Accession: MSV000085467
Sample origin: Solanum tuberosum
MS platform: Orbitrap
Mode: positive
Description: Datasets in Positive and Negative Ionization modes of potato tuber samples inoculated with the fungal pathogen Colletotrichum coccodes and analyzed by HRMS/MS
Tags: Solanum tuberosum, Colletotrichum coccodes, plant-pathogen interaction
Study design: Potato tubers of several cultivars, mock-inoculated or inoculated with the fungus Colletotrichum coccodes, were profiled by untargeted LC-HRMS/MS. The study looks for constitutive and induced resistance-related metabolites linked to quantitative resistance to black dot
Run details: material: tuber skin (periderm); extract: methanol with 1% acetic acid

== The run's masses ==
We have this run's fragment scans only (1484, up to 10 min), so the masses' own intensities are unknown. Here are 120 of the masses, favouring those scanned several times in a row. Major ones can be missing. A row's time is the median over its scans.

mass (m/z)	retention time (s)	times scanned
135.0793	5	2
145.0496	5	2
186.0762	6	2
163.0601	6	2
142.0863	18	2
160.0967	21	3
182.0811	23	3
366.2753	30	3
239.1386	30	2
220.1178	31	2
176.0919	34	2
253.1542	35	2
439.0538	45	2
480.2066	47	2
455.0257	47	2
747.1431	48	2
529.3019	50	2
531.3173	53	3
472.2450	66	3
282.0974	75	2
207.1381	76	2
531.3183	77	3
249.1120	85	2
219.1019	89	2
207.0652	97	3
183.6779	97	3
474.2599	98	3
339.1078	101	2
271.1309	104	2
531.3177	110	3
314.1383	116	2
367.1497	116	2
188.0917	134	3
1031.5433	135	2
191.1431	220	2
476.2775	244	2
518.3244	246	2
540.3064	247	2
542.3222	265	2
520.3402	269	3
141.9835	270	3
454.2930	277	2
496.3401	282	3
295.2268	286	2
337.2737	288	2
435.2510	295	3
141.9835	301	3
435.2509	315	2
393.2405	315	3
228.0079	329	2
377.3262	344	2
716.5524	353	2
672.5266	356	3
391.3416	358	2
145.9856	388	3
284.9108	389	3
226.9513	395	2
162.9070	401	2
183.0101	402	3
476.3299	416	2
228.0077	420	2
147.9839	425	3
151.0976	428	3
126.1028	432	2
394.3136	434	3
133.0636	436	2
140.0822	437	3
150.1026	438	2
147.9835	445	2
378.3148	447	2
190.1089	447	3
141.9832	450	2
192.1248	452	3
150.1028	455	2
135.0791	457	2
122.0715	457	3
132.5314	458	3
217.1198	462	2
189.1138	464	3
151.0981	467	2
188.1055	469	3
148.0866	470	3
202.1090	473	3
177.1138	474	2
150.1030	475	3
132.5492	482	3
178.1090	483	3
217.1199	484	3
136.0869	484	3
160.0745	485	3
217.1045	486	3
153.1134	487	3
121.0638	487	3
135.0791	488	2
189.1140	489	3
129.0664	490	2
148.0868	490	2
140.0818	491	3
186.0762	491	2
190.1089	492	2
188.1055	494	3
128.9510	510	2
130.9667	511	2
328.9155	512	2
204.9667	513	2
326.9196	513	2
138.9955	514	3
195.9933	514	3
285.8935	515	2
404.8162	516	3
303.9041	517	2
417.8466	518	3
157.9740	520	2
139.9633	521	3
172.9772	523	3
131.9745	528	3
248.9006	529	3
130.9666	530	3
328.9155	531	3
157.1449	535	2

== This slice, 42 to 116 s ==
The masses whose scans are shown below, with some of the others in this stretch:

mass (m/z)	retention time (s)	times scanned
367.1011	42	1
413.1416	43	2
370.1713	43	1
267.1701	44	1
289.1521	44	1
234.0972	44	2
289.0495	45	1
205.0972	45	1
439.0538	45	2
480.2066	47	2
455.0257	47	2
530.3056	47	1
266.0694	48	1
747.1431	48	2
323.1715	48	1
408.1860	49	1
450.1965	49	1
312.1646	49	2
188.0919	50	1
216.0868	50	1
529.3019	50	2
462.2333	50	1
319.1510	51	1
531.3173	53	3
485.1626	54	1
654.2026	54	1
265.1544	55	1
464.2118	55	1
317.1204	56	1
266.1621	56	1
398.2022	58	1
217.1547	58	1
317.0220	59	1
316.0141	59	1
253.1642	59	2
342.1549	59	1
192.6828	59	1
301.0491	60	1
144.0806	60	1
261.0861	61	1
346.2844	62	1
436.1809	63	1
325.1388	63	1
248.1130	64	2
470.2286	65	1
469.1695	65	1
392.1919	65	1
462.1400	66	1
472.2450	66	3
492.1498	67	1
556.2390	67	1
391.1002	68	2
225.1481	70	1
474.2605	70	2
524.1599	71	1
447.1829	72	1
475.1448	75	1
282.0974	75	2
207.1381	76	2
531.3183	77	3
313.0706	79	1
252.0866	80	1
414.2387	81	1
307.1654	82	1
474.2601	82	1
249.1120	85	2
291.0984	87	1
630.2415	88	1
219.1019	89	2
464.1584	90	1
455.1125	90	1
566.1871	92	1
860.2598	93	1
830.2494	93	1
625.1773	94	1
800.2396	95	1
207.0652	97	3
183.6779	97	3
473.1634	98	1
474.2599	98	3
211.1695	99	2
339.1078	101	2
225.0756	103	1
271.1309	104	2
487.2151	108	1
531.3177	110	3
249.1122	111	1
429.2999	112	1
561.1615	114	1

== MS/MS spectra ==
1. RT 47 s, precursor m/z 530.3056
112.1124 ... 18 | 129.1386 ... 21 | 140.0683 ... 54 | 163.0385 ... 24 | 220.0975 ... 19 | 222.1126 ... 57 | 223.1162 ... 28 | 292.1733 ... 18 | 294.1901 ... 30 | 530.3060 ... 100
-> Ion C28H41N4O6+, likely [M+H]+ of C28H40N4O6; structure open. The selected precursor is its M+1 isotope peak.

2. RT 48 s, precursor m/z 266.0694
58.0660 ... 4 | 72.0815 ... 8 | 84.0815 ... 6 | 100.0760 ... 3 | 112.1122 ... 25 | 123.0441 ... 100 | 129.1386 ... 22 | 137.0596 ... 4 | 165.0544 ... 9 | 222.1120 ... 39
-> Ion C9H16NO6S+, likely [M+H]+ of C9H15NO6S; structure open. This scan alone may not settle the call.
Possible structures for C9H15NO6S [M+H]+ (probability): CSCCC(NC(=O)CC(O)C(=O)O)C(=O)O 46%; CSCCC(NC(=O)C(O)CC(=O)O)C(=O)O 12%; none of these 42%
Peak assignments: 72.0815 C4H10N+ (loss of C5H6O6S); 84.0815 C5H10N+ (loss of C4H6O6S); 112.1122 C7H14N+ (loss of C2H2O6S); 123.0441 C7H7O2+; 137.0596 C8H9O2+; 165.0544 C9H9O3+

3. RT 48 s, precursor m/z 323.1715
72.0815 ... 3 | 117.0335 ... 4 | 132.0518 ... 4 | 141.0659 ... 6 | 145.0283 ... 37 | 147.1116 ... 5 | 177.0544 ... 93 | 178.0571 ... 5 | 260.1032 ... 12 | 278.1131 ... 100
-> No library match. Formula candidates: C15H23N4O4+, score 0.64. If right, neutral C15H22N4O4, [M+H]+. Under C15H23N4O4+: assigned product ions: 278.1131 C13H16N3O4+, 260.1032 C13H14N3O3+, 177.0544 C10H9O3+, 145.0283 C9H5O2+, 141.0659 C6H9N2O2+, 117.0335 C8H5O+. Losses from the precursor: C2H7N to 278.1131.

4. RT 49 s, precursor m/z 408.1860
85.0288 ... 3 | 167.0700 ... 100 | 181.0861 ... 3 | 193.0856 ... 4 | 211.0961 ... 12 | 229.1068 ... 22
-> Tentatively COc1cc(CC(O)CO)cc(OC)c1OC1OC(CO)C(O)C(O)C1O or a related isomer (C17H26O10, [M+NH4]+).
Peak assignments: 167.0700 C9H11O3+; 193.0856 C11H13O3+; 211.0961 C11H15O4+ (loss of C6H15NO6); 229.1068 C11H17O5+ (loss of C6H13NO5)

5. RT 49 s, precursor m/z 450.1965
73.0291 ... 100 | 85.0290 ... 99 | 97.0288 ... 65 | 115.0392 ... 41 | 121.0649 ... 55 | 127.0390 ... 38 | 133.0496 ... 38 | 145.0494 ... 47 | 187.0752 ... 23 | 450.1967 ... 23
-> Tentatively OCC1OC(OCCc2ccc(O)cc2)C(OC2OCC(O)C(O)C2O)C(O)C1O or a related isomer (C19H28O11, [M+NH4]+).
Possible structures for C19H28O11 [M+NH4]+ (probability): OCC1OC(OCCc2ccc(O)cc2)C(OC2OCC(O)C(O)C2O)C(O)C1O 29%; OCCc1ccc(OC2OC(COC3OCC(O)C(O)C3O)C(O)C(O)C2O)cc1 9%; Oc1ccc(CCOC2OC(COC3OCC(O)C(O)C3O)C(O)C(O)C2O)cc1 8%; Darendoside A, OCC1OC(OCCc2ccc(O)cc2)C(OC2OCC(O)(CO)C2O)C(O)C1O 3%; none of these 51%
Peak assignments: 73.0291 C3H5O2+; 85.0290 C4H5O2+; 97.0288 C5H5O2+; 115.0392 C5H7O3+; 121.0649 C8H9O+; 127.0390 C6H7O3+; 133.0496 C5H9O4+; 145.0494 C6H9O4+; 187.0752 C12H11O2+; 450.1967 C19H32NO11+ (precursor)

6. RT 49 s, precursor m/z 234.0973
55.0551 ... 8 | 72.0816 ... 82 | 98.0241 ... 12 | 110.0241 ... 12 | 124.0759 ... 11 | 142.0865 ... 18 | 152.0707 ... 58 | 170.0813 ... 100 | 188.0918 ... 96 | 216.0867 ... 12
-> Tentatively CC(C)C(NC(=O)C(O)CC(=O)O)C(=O)O (C9H15NO6, [M+H]+).
Possible structures for C9H15NO6 [M+H]+ (probability): CC(C)C(NC(=O)C(O)CC(=O)O)C(=O)O 56%; CC(C)C(NC(=O)CC(O)C(=O)O)C(=O)O 15%; none of these 29%
Peak assignments: 55.0551 C4H7+ (loss of C5H9NO6); 72.0816 C4H10N+ (loss of C5H6O6); 98.0241 C4H4NO2+ (loss of C5H12O4); 110.0241 C5H4NO2+; 124.0759 C7H10NO+ (loss of C2H6O5); 142.0865 C7H12NO2+ (loss of C2H4O4); 152.0707 C8H10NO2+; 170.0813 C8H12NO3+ (loss of CH2O2 + H2O); 188.0918 C8H14NO4+ (loss of CH2O2); 216.0867 C9H14NO5+ (loss of H2O)

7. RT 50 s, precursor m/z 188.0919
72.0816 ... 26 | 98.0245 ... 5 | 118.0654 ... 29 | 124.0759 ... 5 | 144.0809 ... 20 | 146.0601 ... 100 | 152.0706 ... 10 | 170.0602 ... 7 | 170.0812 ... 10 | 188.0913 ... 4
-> Best ion formula, uncertain: C8H14NO4+. This scan alone may not settle the call. Some main peaks are unassigned, so the spectrum may be mixed.

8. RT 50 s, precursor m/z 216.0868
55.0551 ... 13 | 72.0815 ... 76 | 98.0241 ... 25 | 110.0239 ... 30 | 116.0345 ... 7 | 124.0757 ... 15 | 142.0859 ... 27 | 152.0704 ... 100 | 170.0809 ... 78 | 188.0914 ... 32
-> Tentatively CC(C)C(NC(=O)C(O)CC(=O)O)C(=O)O (C9H15NO6, [M+H-H2O]+).
Possible structures (probability): CC(C)C(NC(=O)C(O)CC(=O)O)C(=O)O as [M+H-H2O]+ 54%; CC(C)C(NC(=O)CC(O)C(=O)O)C(=O)O as [M+H-H2O]+ 11%; 2-[[(Z)-3-carboxyprop-2-enoyl]amino]-3-methylbutanoic acid, CC(C)C(NC(=O)C=CC(=O)O)C(=O)O as [M+H]+ 4%; none of these 31%
Peak assignments: 55.0551 C4H7+ (loss of C5H7NO5); 72.0815 C4H10N+ (loss of C5H4O5); 98.0241 C4H4NO2+ (loss of C5H10O3); 110.0239 C5H4NO2+ (loss of C4H10O3); 116.0345 C4H6NO3+ (loss of C5H8O2); 124.0757 C7H10NO+ (loss of C2H4O4); 142.0859 C7H12NO2+ (loss of C2H2O3); 152.0704 C8H10NO2+ (loss of CH2O2 + H2O); 170.0809 C8H12NO3+ (loss of CH2O2); 188.0914 C8H14NO4+ (loss of CO)

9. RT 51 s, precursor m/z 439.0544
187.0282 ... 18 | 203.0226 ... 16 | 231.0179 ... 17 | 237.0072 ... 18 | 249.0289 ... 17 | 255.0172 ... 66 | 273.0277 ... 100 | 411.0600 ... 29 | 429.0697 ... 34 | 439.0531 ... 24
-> Likely metal adduct ion.

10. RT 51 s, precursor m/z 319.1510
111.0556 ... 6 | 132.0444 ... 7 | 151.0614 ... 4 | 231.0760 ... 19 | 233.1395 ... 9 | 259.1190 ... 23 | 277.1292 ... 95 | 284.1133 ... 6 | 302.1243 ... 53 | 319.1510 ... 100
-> Best ion formula, uncertain: C14H19N6O3+. This scan alone may not settle the call.
Peak assignments: 111.0556 C5H7N2O+; 132.0444 C8H6NO+ (loss of C6H13N5O2); 151.0614 C6H7N4O+ (loss of C8H12N2O2); 231.0760 C12H11N2O3+ (loss of C2H8N4); 233.1395 C12H17N4O+ (loss of C2H2N2O2); 259.1190 C13H15N4O2+ (loss of CH4N2O); 277.1292 C13H17N4O3+ (loss of CH2N2); 284.1133 C14H14N5O2+ (loss of H2O + NH3); 302.1243 C14H16N5O3+ (loss of NH3); 319.1510 C14H19N6O3+ (precursor)

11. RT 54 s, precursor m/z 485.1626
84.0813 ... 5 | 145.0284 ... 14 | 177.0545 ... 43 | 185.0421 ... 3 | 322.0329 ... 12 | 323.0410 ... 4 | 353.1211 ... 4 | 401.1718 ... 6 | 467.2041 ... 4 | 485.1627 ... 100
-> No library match. No confident formula. Losses from the precursor: C5H8O4 to 353.1211. By mass alone: 84.0813 C5H10N+.

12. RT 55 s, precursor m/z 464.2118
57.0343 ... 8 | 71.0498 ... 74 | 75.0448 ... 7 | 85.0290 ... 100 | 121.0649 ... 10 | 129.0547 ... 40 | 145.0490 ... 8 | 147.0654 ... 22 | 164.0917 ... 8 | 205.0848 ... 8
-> Ion C20H34NO11+, likely [M+NH4]+ of C20H30O11; structure open. Likely class: Organooxygen compounds.
Possible structures for C20H30O11 [M+NH4]+ (probability): crosatoside B, CC1OC(OC2C(OCCc3ccc(O)cc3)OC(CO)C(O)C2O)C(O)C(O)C1O 8%; CC1OC(OCC2OC(Oc3ccc(CCO)cc3)C(O)C(O)C2O)C(O)C(O)C1O 7%; CC1OC(OCC2OC(OCCc3ccc(O)cc3)C(O)C(O)C2O)C(O)C(O)C1O 5%; none of these 80%
Peak assignments: 57.0343 C3H5O+; 71.0498 C4H7O+; 75.0448 C3H7O2+; 85.0290 C4H5O2+; 121.0649 C8H9O+; 129.0547 C6H9O3+; 145.0490 C6H9O4+; 147.0654 C6H11O4+; 164.0917 C6H14NO4+

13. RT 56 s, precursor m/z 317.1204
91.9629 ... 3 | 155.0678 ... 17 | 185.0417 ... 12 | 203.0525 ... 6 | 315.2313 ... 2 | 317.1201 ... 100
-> Ion C12H22NaO8+, likely [M+Na]+ of C12H22O8; structure open.
Possible structures for C12H22O8 [M+Na]+ (probability): CC(CCC(=O)O)COC1OC(CO)C(O)C(O)C1O 22%; CC(OC1OC(CO)C(O)C(O)C1O)C(C)(C)C(=O)O (in silico) 3%; none of these 75%
Peak assignments: 155.0678 C6H12NaO3+ (loss of C6H10O5); 185.0417 C6H10NaO5+ (loss of C6H12O3); 203.0525 C6H12NaO6+ (loss of C6H10O2); 317.1201 C12H22NaO8+ (precursor)

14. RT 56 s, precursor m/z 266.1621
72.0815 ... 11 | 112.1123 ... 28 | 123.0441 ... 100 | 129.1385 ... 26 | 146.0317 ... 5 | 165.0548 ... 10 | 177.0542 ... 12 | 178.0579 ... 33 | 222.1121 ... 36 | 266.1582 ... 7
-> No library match. No confident formula. By mass alone: 129.1385 C7H17N2+, 112.1123 C7H14N+, 72.0815 C4H10N+.

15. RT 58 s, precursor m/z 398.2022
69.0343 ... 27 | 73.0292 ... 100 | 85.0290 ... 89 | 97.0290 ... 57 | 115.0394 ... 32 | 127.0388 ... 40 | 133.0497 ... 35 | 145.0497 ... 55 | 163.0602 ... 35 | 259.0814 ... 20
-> Tentatively C=C(C)CCOC1OC(COC2OCC(O)C(O)C2O)C(O)C(O)C1O or a related isomer (C16H28O10, [M+NH4]+).
Peak assignments: 69.0343 C4H5O+; 73.0292 C3H5O2+; 85.0290 C4H5O2+; 97.0290 C5H5O2+; 115.0394 C5H7O3+; 127.0388 C6H7O3+; 133.0497 C5H9O4+; 145.0497 C6H9O4+; 163.0602 C6H11O5+

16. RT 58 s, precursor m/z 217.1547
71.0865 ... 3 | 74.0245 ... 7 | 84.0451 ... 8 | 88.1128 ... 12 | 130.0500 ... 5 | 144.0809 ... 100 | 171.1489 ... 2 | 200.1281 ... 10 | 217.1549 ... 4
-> Ion C10H21N2O3+, likely [M+H]+ of C10H20N2O3; structure open. Some main peaks are unassigned, so the spectrum may be mixed.

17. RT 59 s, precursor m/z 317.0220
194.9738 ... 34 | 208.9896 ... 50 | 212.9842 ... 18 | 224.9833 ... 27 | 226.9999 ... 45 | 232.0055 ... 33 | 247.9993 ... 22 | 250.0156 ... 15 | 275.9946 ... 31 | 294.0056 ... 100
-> Probably not a sample metabolite as such: iron adduct ion, FeC13H13N2O4+.

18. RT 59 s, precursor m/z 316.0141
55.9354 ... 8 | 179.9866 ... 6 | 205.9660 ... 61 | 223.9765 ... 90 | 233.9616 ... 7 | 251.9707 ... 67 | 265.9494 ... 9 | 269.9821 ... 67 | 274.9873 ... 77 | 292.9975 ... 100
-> Likely inorganic or metal-containing ion.

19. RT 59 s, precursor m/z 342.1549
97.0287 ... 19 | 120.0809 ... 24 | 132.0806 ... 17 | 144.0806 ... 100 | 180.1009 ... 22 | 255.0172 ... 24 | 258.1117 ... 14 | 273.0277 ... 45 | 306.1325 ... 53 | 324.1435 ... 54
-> Best ion formula, uncertain: C16H24NO7+. Another ion of the same compound would help confirm this.
Peak assignments: 97.0287 C5H5O2+; 120.0809 C8H10N+; 132.0806 C9H10N+; 144.0806 C10H10N+ (loss of C6H14O7); 258.1117 C15H16NO3+; 324.1435 C16H22NO6+ (loss of H2O)

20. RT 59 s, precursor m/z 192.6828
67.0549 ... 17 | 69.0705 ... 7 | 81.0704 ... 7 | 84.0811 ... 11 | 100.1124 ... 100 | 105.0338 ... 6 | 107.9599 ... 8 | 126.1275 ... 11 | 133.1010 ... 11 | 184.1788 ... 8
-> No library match. No confident formula.

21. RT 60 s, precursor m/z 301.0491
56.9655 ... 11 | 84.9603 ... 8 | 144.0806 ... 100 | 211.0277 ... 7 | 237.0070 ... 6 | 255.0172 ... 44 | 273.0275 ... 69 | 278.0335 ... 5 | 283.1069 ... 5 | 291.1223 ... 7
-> Likely metal adduct ion.

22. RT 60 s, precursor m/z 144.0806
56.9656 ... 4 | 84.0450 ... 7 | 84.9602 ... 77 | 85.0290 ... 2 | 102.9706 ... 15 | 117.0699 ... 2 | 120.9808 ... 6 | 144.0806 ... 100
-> Best ion formula, uncertain: C10H10N+.

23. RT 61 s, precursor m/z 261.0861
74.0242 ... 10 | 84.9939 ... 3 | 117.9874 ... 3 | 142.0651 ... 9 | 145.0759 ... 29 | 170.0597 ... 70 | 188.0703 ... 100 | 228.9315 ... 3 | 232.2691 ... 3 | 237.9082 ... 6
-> Likely O=C(O)C1Cc2c([nH]c3ccccc23)C(C(=O)O)N1 (C13H12N2O4, [M+H]+).
Possible structures for C13H12N2O4 [M+H]+ (probability): O=C(O)C1Cc2c([nH]c3ccccc23)C(C(=O)O)N1 73%; none of these 27%
Peak assignments: 74.0242 C2H4NO2+ (loss of C11H9NO2); 142.0651 C10H8N+ (loss of C3H5NO4); 145.0759 C9H9N2+ (loss of C4H4O4); 170.0597 C11H8NO+ (loss of C2H5NO3); 188.0703 C11H10NO2+ (loss of C2H3NO2)

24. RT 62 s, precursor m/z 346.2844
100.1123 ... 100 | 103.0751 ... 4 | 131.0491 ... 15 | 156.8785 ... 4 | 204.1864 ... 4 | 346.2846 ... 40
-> Ion C21H36N3O+, likely [M+H]+ of C21H35N3O; structure open.
Peak assignments: 100.1123 C6H14N+; 131.0491 C9H7O+; 346.2846 C21H36N3O+ (precursor)

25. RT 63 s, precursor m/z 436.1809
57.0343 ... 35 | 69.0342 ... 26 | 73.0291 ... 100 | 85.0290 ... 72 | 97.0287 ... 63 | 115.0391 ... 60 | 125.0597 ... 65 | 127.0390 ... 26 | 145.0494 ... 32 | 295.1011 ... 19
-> Tentatively guaiacol-GX, COc1ccccc1OC1OC(COC2OCC(O)C(O)C2O)C(O)C(O)C1O or a related isomer (C18H26O11, [M+NH4]+).
Possible structures for C18H26O11 [M+NH4]+ (probability): guaiacol-GX, COc1ccccc1OC1OC(COC2OCC(O)C(O)C2O)C(O)C(O)C1O 26%; none of these 74%
Peak assignments: 57.0343 C3H5O+; 69.0342 C4H5O+; 73.0291 C3H5O2+; 85.0290 C4H5O2+; 97.0287 C5H5O2+; 115.0391 C5H7O3+; 125.0597 C7H9O2+; 127.0390 C6H7O3+; 145.0494 C6H9O4+

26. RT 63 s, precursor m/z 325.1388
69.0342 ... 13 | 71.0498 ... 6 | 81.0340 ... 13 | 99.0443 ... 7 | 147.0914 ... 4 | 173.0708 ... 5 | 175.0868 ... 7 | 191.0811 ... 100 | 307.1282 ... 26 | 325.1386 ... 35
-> Likely Quinoxalinedione + 2Methyl +, Cc1cc2[nH]c(=O)c(=O)n(CC(O)C(O)C(O)CO)c2cc1C (C15H20N2O6, [M+H]+).
Possible structures for C15H20N2O6 [M+H]+ (probability): Quinoxalinedione + 2Methyl +, Cc1cc2[nH]c(=O)c(=O)n(CC(O)C(O)C(O)CO)c2cc1C 84%; none of these 16%
Peak assignments: 69.0342 C4H5O+; 71.0498 C4H7O+; 81.0340 C5H5O+; 99.0443 C5H7O2+; 173.0708 C10H9N2O+ (loss of C5H12O5); 175.0868 C10H11N2O+ (loss of C5H10O5); 191.0811 C10H11N2O2+ (*n1c(=O)c(=O)[nH]c2cc(C)c(C)cc21); 307.1282 C15H19N2O5+ (loss of H2O); 325.1386 C15H21N2O6+ (precursor)

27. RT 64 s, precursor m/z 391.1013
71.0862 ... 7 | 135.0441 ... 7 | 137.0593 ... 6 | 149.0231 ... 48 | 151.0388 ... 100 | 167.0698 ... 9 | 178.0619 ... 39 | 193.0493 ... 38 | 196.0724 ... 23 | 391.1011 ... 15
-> Best ion formula, uncertain: C19H19O9+.
Peak assignments: 71.0862 C5H11+; 135.0441 C8H7O2+; 137.0593 C8H9O2+; 149.0231 C8H5O3+; 151.0388 C8H7O3+; 167.0698 C9H11O3+; 178.0619 C10H10O3+•; 193.0493 C10H9O4+ (loss of C9H10O5); 196.0724 C10H12O4+•; 391.1011 C19H19O9+ (precursor)

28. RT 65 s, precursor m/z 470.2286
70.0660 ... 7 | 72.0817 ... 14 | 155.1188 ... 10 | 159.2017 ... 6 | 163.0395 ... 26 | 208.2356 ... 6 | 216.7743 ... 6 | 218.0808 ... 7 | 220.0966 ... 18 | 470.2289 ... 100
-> Best ion formula, uncertain: C25H32N3O6+.
Possible structures for C25H31N3O6 [M+H]+ (probability): NCCCCN(CCCNC(=O)C=Cc1ccc(O)c(O)c1)C(=O)C=Cc1ccc(O)c(O)c1 22%; Di-caffeoyl-spermidine, O=C(C=Cc1ccc(O)c(O)c1)NCCCCNCCCNC(=O)C=Cc1ccc(O)c(O)c1 13%; NCCCCNCCCN(C(=O)C=Cc1ccc(O)c(O)c1)C(=O)C=Cc1ccc(O)c(O)c1 3%; none of these 62%
Peak assignments: 70.0660 C4H8N+; 72.0817 C4H10N+; 155.1188 C8H15N2O+; 163.0395 C9H7O3+; 218.0808 C12H12NO3+; 220.0966 C12H14NO3+; 470.2289 C25H32N3O6+ (precursor)

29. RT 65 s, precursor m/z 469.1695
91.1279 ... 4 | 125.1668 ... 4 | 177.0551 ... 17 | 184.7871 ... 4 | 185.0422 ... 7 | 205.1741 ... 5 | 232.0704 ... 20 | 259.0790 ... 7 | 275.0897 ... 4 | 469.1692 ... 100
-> Tentatively COc1cc(C=CCO)cc(OC)c1OC(CO)COC1OC(CO)C(O)C(O)C1O or a related isomer (C20H30O11, [M+Na]+). This scan alone may not settle the call.
Peak assignments: 177.0551 C10H9O3+; 185.0422 C6H10NaO5+; 232.0704 C11H13NaO4+•; 259.0790 C9H16NaO7+; 275.0897 C13H16NaO5+ (loss of C7H14O6); 469.1692 C20H30NaO11+ (precursor)

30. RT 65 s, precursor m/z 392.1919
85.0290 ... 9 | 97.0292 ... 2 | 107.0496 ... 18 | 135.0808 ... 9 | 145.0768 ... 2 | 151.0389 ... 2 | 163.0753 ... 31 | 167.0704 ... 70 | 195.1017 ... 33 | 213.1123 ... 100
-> Tentatively Dihydrosyringin, COc1cc(CCCO)cc(OC)c1OC1OC(CO)C(O)C(O)C1O or a related isomer (C17H26O9, [M+NH4]+).
Peak assignments: 85.0290 C4H5O2+; 107.0496 C7H7O+; 135.0808 C9H11O+; 163.0753 C10H11O2+; 167.0704 C9H11O3+; 195.1017 C11H15O3+ (loss of C6H15NO6); 213.1123 C11H17O4+ (loss of C6H13NO5)

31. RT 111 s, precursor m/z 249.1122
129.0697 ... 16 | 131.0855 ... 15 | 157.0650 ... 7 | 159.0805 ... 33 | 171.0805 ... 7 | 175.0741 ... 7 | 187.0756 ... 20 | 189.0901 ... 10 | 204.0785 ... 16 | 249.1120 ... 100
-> Ion formula C14H17O4+; adduct and structure open.
Peak assignments: 129.0697 C10H9+ (loss of C4H8O4); 131.0855 C10H11+ (loss of C4H6O4); 157.0650 C11H9O+ (loss of C3H8O3); 159.0805 C11H11O+ (loss of C3H6O3); 171.0805 C12H11O+ (loss of C2H6O3); 187.0756 C12H11O2+ (loss of C2H6O2); 204.0785 C12H12O3+•; 249.1120 C14H17O4+ (precursor)

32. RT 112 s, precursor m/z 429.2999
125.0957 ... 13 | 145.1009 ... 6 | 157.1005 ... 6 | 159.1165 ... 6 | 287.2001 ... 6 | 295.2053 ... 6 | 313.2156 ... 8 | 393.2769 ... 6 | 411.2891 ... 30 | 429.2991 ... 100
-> Ion formula C27H41O4+; adduct and structure open.
Peak assignments: 125.0957 C8H13O+; 145.1009 C11H13+; 157.1005 C12H13+; 159.1165 C12H15+; 287.2001 C19H27O2+ (loss of C8H14O2); 295.2053 C21H27O+ (loss of C6H14O3); 313.2156 C21H29O2+ (loss of C6H12O2); 411.2891 C27H39O3+ (loss of H2O); 429.2991 C27H41O4+ (precursor)

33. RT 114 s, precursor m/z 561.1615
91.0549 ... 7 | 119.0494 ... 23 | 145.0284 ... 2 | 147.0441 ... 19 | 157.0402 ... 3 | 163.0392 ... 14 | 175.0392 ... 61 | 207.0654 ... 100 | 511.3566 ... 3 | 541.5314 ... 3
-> Ion formula C27H29O13+; adduct and structure open. Likely class: Organooxygen compounds.
Peak assignments: 91.0549 C7H7+; 119.0494 C8H7O+; 147.0441 C9H7O2+; 163.0392 C9H7O3+; 175.0392 C10H7O3+; 207.0654 C11H11O4+

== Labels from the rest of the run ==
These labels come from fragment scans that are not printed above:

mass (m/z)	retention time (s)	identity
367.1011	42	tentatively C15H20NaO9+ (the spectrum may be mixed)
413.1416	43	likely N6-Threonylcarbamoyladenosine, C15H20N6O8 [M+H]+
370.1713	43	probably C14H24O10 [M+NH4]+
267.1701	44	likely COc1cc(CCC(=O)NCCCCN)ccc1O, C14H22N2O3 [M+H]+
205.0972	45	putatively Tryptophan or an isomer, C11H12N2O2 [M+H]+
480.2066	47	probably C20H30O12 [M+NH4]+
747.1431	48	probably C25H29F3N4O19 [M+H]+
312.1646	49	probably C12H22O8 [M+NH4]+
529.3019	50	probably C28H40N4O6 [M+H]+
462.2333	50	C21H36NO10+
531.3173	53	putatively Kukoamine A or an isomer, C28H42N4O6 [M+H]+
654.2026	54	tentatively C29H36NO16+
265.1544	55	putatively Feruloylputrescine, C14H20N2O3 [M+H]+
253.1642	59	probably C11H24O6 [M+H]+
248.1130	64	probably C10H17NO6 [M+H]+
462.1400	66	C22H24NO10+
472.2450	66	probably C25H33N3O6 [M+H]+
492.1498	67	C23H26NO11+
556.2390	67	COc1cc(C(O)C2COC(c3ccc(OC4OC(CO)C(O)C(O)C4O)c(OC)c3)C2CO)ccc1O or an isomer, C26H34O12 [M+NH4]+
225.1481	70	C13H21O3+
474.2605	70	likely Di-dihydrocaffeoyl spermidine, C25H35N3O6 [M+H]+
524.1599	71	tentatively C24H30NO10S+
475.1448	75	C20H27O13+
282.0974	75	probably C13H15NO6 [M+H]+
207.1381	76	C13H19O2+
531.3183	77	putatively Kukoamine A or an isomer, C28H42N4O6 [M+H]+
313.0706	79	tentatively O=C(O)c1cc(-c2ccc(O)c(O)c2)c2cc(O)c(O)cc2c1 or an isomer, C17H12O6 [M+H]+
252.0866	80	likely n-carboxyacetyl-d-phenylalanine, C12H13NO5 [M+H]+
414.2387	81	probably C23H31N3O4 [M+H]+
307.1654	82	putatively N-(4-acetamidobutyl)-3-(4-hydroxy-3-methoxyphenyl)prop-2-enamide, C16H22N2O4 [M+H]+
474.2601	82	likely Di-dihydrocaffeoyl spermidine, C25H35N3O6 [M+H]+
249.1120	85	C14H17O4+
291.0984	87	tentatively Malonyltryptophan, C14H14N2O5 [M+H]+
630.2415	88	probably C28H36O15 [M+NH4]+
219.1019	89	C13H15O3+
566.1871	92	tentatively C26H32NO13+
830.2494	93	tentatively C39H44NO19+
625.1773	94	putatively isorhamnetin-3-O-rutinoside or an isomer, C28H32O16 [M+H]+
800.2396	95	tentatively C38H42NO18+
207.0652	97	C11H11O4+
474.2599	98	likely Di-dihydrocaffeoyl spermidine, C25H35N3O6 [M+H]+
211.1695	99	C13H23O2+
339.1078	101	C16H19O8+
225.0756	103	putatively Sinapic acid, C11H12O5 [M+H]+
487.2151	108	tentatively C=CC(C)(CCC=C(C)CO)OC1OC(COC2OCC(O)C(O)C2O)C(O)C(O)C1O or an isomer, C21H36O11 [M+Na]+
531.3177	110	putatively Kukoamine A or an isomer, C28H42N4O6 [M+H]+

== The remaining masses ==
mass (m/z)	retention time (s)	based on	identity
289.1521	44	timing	probably [M+Na]+ of the molecule that gives 267.1701 (likely COc1cc(CCC(=O)NCCCCN)ccc1O)
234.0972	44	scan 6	tentatively CC(C)C(NC(=O)C(O)CC(=O)O)C(=O)O, C9H15NO6 [M+H]+
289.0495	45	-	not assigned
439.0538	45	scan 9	probably a metal adduct ion
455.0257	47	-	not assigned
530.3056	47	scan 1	perhaps an isotope peak of C28H41N4O6+
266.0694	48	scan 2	probably C9H15NO6S [M+H]+
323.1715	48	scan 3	not assigned
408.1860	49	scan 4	tentatively COc1cc(CC(O)CO)cc(OC)c1OC1OC(CO)C(O)C(O)C1O or an isomer, C17H26O10 [M+NH4]+
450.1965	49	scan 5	tentatively OCC1OC(OCCc2ccc(O)cc2)C(OC2OCC(O)C(O)C2O)C(O)C1O or an isomer, C19H28O11 [M+NH4]+
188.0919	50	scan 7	tentatively C8H14NO4+ (the spectrum may be mixed)
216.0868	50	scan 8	tentatively CC(C)C(NC(=O)C(O)CC(=O)O)C(=O)O, C9H15NO6 [M+H-H2O]+
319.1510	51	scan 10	tentatively C14H19N6O3+
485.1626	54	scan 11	not assigned
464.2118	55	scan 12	probably C20H30O11 [M+NH4]+
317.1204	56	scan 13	probably C12H22O8 [M+Na]+
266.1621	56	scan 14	not assigned
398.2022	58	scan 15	tentatively C=C(C)CCOC1OC(COC2OCC(O)C(O)C2O)C(O)C(O)C1O or an isomer, C16H28O10 [M+NH4]+
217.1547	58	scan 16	probably C10H20N2O3 [M+H]+ (the spectrum may be mixed)
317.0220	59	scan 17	probably an iron adduct ion
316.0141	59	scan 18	probably an inorganic or metal-containing ion
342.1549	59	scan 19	tentatively C16H24NO7+
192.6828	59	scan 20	not assigned
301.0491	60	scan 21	probably a metal adduct ion
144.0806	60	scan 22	tentatively C10H10N+
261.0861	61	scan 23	likely O=C(O)C1Cc2c([nH]c3ccccc23)C(C(=O)O)N1, C13H12N2O4 [M+H]+
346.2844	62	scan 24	probably C21H35N3O [M+H]+
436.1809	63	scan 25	tentatively guaiacol-GX or an isomer, C18H26O11 [M+NH4]+
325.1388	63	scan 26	likely Quinoxalinedione + 2Methyl +, C15H20N2O6 [M+H]+
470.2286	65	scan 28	tentatively C25H32N3O6+
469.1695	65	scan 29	tentatively COc1cc(C=CCO)cc(OC)c1OC(CO)COC1OC(CO)C(O)C(O)C1O or an isomer, C20H30O11 [M+Na]+
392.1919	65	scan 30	tentatively Dihydrosyringin or an isomer, C17H26O9 [M+NH4]+
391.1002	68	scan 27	tentatively C19H19O9+
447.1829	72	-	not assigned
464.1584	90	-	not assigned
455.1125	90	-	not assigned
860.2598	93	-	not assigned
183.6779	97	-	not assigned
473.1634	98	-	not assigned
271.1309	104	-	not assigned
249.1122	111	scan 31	C14H17O4+
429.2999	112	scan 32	C27H41O4+
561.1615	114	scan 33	C27H29O13+

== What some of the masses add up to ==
- At 44 s, 2 masses probably come from one molecule, likely COc1cc(CCC(=O)NCCCCN)ccc1O (C14H22N2O3): 267.1701 [M+H]+ and 289.1521 [M+Na]+.